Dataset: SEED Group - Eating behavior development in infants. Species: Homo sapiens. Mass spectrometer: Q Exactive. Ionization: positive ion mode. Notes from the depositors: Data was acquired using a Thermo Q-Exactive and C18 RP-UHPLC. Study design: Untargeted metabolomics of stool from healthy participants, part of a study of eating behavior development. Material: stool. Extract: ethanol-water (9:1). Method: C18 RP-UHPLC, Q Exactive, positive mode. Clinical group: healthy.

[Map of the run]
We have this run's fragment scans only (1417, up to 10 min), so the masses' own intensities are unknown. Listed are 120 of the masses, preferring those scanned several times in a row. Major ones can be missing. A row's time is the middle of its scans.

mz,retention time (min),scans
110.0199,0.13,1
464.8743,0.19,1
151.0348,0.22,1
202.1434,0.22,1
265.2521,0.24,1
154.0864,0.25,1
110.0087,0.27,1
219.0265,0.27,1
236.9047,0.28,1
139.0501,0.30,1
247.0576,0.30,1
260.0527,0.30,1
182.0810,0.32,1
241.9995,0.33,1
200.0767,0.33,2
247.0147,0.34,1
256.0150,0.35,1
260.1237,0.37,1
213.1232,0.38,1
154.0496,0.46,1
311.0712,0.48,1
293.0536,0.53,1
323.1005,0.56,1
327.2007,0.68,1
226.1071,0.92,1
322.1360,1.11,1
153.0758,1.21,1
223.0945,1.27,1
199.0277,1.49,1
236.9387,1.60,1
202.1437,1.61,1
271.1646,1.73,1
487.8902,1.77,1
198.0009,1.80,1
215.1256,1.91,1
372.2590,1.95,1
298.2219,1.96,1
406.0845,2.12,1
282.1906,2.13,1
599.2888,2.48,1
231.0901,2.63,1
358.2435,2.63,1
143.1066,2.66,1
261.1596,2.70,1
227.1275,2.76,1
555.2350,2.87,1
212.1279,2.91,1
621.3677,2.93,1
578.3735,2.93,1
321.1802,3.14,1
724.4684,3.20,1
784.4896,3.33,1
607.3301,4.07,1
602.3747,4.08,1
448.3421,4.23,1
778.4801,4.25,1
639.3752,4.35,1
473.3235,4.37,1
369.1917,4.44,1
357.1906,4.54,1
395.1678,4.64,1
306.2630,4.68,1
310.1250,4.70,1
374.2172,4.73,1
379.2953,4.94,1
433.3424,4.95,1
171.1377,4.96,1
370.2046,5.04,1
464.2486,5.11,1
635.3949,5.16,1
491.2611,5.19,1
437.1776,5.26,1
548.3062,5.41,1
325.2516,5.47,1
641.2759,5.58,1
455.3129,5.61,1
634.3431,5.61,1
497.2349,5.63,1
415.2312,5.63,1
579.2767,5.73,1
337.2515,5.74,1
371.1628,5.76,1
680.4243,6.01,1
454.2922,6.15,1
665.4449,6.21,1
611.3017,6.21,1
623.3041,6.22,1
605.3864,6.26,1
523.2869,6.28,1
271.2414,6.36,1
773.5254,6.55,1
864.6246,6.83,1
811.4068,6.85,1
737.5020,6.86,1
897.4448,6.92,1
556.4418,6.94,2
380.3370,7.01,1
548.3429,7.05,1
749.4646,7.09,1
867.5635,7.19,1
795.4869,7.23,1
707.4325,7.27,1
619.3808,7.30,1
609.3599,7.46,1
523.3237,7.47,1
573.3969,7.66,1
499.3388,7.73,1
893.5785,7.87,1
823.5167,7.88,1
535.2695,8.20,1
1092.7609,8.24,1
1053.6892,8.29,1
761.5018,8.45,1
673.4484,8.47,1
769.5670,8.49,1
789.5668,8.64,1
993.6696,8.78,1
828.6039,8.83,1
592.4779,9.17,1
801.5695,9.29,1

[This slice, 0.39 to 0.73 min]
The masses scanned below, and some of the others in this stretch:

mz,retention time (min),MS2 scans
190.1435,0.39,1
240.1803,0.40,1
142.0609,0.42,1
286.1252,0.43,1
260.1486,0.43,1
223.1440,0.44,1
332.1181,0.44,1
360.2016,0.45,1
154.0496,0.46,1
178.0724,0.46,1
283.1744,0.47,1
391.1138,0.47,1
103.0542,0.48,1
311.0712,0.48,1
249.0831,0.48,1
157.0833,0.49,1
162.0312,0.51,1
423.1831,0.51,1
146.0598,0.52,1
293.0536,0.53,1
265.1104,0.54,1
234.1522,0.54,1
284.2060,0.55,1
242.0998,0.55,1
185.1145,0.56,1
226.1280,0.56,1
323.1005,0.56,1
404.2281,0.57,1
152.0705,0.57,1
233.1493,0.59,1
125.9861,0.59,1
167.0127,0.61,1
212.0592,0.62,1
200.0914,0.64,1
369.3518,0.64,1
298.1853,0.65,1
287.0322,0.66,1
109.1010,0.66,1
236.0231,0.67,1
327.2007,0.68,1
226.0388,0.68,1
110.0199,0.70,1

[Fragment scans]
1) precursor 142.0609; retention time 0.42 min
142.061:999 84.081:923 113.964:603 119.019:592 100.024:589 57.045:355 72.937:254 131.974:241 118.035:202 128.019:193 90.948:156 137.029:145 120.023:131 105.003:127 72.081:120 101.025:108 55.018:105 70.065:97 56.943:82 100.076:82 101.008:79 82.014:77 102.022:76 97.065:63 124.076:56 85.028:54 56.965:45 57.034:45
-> Best ion formula, uncertain: C5H8N3O2+. Much of the strong signal is not assigned to this ion.

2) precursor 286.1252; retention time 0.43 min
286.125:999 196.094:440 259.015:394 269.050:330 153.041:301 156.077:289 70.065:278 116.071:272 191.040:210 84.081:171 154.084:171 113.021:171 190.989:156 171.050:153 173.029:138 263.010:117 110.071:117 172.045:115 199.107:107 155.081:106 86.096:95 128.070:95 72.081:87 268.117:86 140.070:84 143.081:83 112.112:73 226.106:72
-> C11H21NNaO6+; most likely C11H21NO6 as [M+Na]+. No structure assigned. A better scan would help confirm this.
Peaks:
  70.065 = C4H8N+
  72.081 = C4H10N+
  84.081 = C5H10N+
  86.096 = C5H12N+
  112.112 = C7H14N+
  113.021 = C3H6NaO3+
  116.071 = C5H10NO2+
  128.070 = C6H10NO2+
  140.070 = C7H10NO2+
  154.084 = C6H13NNaO2+
  196.094 = C8H15NNaO3+ (C3H6O3 lost)
  226.106 = C9H17NNaO4+ (C2H4O2 lost)
  268.117 = C11H19NNaO5+ (H2O lost)
  286.125 = C11H21NNaO6+ (precursor)

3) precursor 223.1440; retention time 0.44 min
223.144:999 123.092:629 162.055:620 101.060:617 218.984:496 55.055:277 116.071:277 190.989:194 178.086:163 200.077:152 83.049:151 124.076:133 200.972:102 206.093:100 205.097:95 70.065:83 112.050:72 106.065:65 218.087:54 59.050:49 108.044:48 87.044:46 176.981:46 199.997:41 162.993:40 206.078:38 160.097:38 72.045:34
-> Composition C12H19N2O2+; not identified further. A better scan would help confirm this.
Peaks:
  55.055 = C4H7+
  59.050 = C3H7O+
  70.065 = C4H8N+
  72.045 = C3H6NO+
  83.049 = C5H7O+
  87.044 = C4H7O2+
  101.060 = C5H9O2+
  106.065 = C7H8N+
  108.044 = C6H6NO+
  116.071 = C5H10NO2+
  123.092 = C7H11N2+
  124.076 = C7H10NO+ (C5H9NO lost)
  178.086 = C10H12NO2+ (C2H7N lost)
  223.144 = C12H19N2O2+ (precursor)

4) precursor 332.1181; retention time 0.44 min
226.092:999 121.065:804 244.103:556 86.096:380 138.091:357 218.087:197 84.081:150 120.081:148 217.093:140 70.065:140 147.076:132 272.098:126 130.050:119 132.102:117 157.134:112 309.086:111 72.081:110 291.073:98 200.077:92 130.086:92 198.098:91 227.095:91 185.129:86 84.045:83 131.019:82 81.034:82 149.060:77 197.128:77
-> Precursor loses C2H4O2 to 272.098. Small ions: 147.076 C5H11N2O3+, 132.102 C6H14NO2+, 130.086 C6H12NO2+, 130.050 C5H8NO3+, 121.065 C8H9O+, 120.081 C8H10N+, 86.096 C5H12N+, 84.081 C5H10N+, 84.045 C4H6NO+, 81.034 C5H5O+, 72.081 C4H10N+, 70.065 C4H8N+. Possible markers: 86.096 (leucine or isoleucine immonium), 84.081 (lysine or pipecolate immonium).

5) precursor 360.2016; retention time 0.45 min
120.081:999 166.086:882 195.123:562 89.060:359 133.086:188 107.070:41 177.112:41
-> Formula candidates: C17H30NO7+ 0.87. Under C17H30NO7+: peaks explained: 195.123 C8H19O5+, 177.112 C8H17O4+, 166.086 C9H12NO2+, 107.070 C4H11O3+, 89.060 C4H9O2+.

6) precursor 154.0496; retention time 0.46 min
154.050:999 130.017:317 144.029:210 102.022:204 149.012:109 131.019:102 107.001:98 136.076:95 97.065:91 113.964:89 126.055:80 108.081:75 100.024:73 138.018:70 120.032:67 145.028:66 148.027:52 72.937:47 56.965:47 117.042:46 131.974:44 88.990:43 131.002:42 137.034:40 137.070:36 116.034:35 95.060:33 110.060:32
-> Best ion formula, uncertain: C7H8NO3+.

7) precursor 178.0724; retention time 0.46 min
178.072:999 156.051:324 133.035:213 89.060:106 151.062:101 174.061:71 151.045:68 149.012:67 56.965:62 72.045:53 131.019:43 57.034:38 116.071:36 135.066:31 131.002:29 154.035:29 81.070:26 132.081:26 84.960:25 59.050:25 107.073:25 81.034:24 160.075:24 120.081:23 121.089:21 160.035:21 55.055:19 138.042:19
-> Best ion formula, uncertain: C7H8N5O+. Another ion of the same compound would help confirm this.

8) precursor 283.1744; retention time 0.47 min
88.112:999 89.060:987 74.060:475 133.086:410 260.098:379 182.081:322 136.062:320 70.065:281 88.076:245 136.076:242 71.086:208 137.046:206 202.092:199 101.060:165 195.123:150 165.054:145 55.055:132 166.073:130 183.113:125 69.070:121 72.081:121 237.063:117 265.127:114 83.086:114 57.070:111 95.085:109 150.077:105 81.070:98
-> Small ions: 95.085 C7H11+, 89.060 C4H9O2+, 88.112 C5H14N+, 88.076 C4H10NO+, 83.086 C6H11+, 81.070 C6H9+, 74.060 C3H8NO+, 72.081 C4H10N+, 71.086 C5H11+, 70.065 C4H8N+, 69.070 C5H9+, 57.070 C4H9+, 55.055 C4H7+. Possible markers: 89.060 (polyethylene glycol unit), 70.065 (proline immonium).

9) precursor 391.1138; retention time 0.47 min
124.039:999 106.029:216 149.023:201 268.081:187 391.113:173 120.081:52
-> [M+H]+ of C18H18N2O8; a weak lead is O=C(OC1C(O)C(O)C(OC(=O)c2cccnc2)C(O)C1O)c1cccnc1 or something close to it. Class: Pyridines and derivatives.
Possible structures for C18H18N2O8 [M+H]+ (probability):
  O=C(OC1C(O)C(O)C(OC(=O)c2cccnc2)C(O)C1O)c1cccnc1 0.13
  O=C(OCC1OC(OC(=O)c2cccnc2)C(O)C(O)C1O)c1cccnc1 (in silico) 0.04
  none of these 0.83
Peaks:
  106.029 = C6H4NO+
  120.081 = C8H10N+
  124.039 = C6H6NO2+
  149.023 = C8H5O3+
  268.081 = C12H14NO6+
  391.113 = C18H19N2O8+ (precursor)

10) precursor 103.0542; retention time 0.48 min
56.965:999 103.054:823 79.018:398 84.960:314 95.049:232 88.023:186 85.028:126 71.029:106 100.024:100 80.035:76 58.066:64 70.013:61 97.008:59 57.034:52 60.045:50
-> Best ion formula, uncertain: C8H7+. Another ion of the same compound would help confirm this. Much of the strong signal is not assigned to this ion.

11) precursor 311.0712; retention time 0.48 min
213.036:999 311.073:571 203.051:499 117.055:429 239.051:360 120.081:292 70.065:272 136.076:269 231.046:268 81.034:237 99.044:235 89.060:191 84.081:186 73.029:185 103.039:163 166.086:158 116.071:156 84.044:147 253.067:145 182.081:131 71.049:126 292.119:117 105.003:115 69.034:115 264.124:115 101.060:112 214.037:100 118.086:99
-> Formula candidates: C9H15N2O10+ 0.55. Top candidate: [M+H]+ of C9H14N2O10. Under C9H15N2O10+: fragments: 253.067 C7H13N2O8+, 239.051 C6H11N2O8+, 231.046 C4H11N2O9+, 213.036 C4H9N2O8+, 203.051 C3H11N2O8+, 136.076 C8H10NO+, 118.086 C5H12NO2+, 117.055 C5H9O3+, 116.071 C5H10NO2+, 103.039 C4H7O3+, 101.060 C5H9O2+, 99.044 C5H7O2+, 89.060 C4H9O2+, 84.081 C5H10N+, 84.044 C4H6NO+, 81.034 C5H5O+, 73.029 C3H5O2+, 71.049 C4H7O+, 70.065 C4H8N+, 69.034 C4H5O+.

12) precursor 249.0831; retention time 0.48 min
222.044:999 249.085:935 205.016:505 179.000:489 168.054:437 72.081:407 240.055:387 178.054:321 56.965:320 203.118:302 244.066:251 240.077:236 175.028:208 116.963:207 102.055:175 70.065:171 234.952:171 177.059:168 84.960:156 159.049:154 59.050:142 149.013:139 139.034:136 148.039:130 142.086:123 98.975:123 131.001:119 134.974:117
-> Best ion formula, uncertain: C10H14N2NaO4+. Another ion of the same compound would help confirm this. Much of the strong signal is not assigned to this ion.

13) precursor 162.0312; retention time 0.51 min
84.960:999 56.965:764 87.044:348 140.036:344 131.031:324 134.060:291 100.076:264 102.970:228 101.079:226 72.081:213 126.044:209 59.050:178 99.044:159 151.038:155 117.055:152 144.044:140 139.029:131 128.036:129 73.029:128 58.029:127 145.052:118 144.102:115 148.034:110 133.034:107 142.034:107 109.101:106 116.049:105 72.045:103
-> Small ions: 99.044 C5H7O2+, 87.044 C4H7O2+, 73.029 C3H5O2+, 72.045 C3H6NO+, 59.050 C3H7O+, 58.029 C2H4NO+.

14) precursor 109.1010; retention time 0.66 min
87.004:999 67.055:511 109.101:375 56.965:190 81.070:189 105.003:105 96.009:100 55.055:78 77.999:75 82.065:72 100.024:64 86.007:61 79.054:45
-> Composition C8H13+; not identified further. A better scan would help confirm this. Much of the strong signal is not assigned to this ion.

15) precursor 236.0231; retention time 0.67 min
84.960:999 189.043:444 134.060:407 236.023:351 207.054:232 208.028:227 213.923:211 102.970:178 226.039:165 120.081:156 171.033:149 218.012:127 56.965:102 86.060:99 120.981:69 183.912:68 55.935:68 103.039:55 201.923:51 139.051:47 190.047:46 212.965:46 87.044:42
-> Precursor loses H2O to 218.012, CO to 208.028. Small ions: 103.039 C4H7O3+, 86.060 C4H8NO+.

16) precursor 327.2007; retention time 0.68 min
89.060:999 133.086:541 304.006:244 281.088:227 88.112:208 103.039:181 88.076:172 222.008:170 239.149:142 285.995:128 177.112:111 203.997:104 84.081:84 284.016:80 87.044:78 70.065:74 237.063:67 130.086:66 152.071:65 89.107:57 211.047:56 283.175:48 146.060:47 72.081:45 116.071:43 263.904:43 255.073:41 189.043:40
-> Likely heptaethylene glycol, OCCOCCOCCOCCOCCOCCOCCO (C14H30O8, [M+H]+).
Possible structures for C14H30O8 [M+H]+ (probability):
  heptaethylene glycol, OCCOCCOCCOCCOCCOCCOCCO 0.88
  none of these 0.12
Peaks:
  87.044 = C4H7O2+
  89.060 = C4H9O2+
  103.039 = C4H7O3+
  177.112 = C8H17O4+
  239.149 = C10H23O6+ (C4H8O2 lost)
  283.175 = C12H27O7+ (C2H4O lost)

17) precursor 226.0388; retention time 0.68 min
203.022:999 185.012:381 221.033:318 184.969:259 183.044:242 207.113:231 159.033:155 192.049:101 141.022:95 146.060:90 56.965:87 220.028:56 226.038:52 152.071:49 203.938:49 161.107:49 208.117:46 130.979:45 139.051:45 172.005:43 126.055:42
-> Likely metal adduct ion.

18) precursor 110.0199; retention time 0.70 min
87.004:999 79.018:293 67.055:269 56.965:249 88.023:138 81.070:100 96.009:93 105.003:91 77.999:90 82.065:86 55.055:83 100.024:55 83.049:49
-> Likely inorganic or metal-containing ion. A better scan would help confirm this.

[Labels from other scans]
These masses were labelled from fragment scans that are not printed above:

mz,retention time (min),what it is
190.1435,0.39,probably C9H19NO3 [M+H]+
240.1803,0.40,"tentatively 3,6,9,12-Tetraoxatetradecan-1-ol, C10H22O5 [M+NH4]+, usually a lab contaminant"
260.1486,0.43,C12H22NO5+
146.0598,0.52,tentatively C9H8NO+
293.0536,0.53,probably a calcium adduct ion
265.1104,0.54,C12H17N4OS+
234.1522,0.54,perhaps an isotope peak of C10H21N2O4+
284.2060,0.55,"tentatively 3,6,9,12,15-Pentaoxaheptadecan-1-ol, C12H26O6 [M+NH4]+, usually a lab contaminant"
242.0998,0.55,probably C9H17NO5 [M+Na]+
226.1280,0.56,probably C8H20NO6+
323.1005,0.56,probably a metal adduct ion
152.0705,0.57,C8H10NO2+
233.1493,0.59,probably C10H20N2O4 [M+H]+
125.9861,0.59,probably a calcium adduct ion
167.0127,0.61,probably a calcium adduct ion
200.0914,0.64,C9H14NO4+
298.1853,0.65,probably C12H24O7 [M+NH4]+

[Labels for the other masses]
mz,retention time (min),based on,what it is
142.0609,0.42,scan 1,tentatively C5H8N3O2+ (the spectrum may be mixed)
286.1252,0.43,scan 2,probably C11H21NO6 [M+Na]+
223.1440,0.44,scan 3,probably C12H19N2O2+
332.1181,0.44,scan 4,no label
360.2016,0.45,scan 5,no label
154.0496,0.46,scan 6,tentatively C7H8NO3+
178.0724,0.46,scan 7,tentatively C7H8N5O+
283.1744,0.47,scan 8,no label
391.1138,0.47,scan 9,"tentatively O=C(OC1C(O)C(O)C(OC(=O)c2cccnc2)C(O)C1O)c1cccnc1 or an isomer, C18H18N2O8 [M+H]+"
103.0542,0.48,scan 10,tentatively C8H7+ (the spectrum may be mixed)
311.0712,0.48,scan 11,no label
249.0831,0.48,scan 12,tentatively C10H14N2NaO4+ (the spectrum may be mixed)
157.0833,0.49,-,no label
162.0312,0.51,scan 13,no label
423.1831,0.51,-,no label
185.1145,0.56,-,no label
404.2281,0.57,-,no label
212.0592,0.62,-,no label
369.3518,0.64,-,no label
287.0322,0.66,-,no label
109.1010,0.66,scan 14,probably C8H13+ (the spectrum may be mixed)
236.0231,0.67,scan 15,no label
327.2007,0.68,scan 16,"likely heptaethylene glycol, C14H30O8 [M+H]+, usually a lab contaminant"
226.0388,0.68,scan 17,probably a metal adduct ion
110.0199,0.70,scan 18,probably an inorganic or metal-containing ion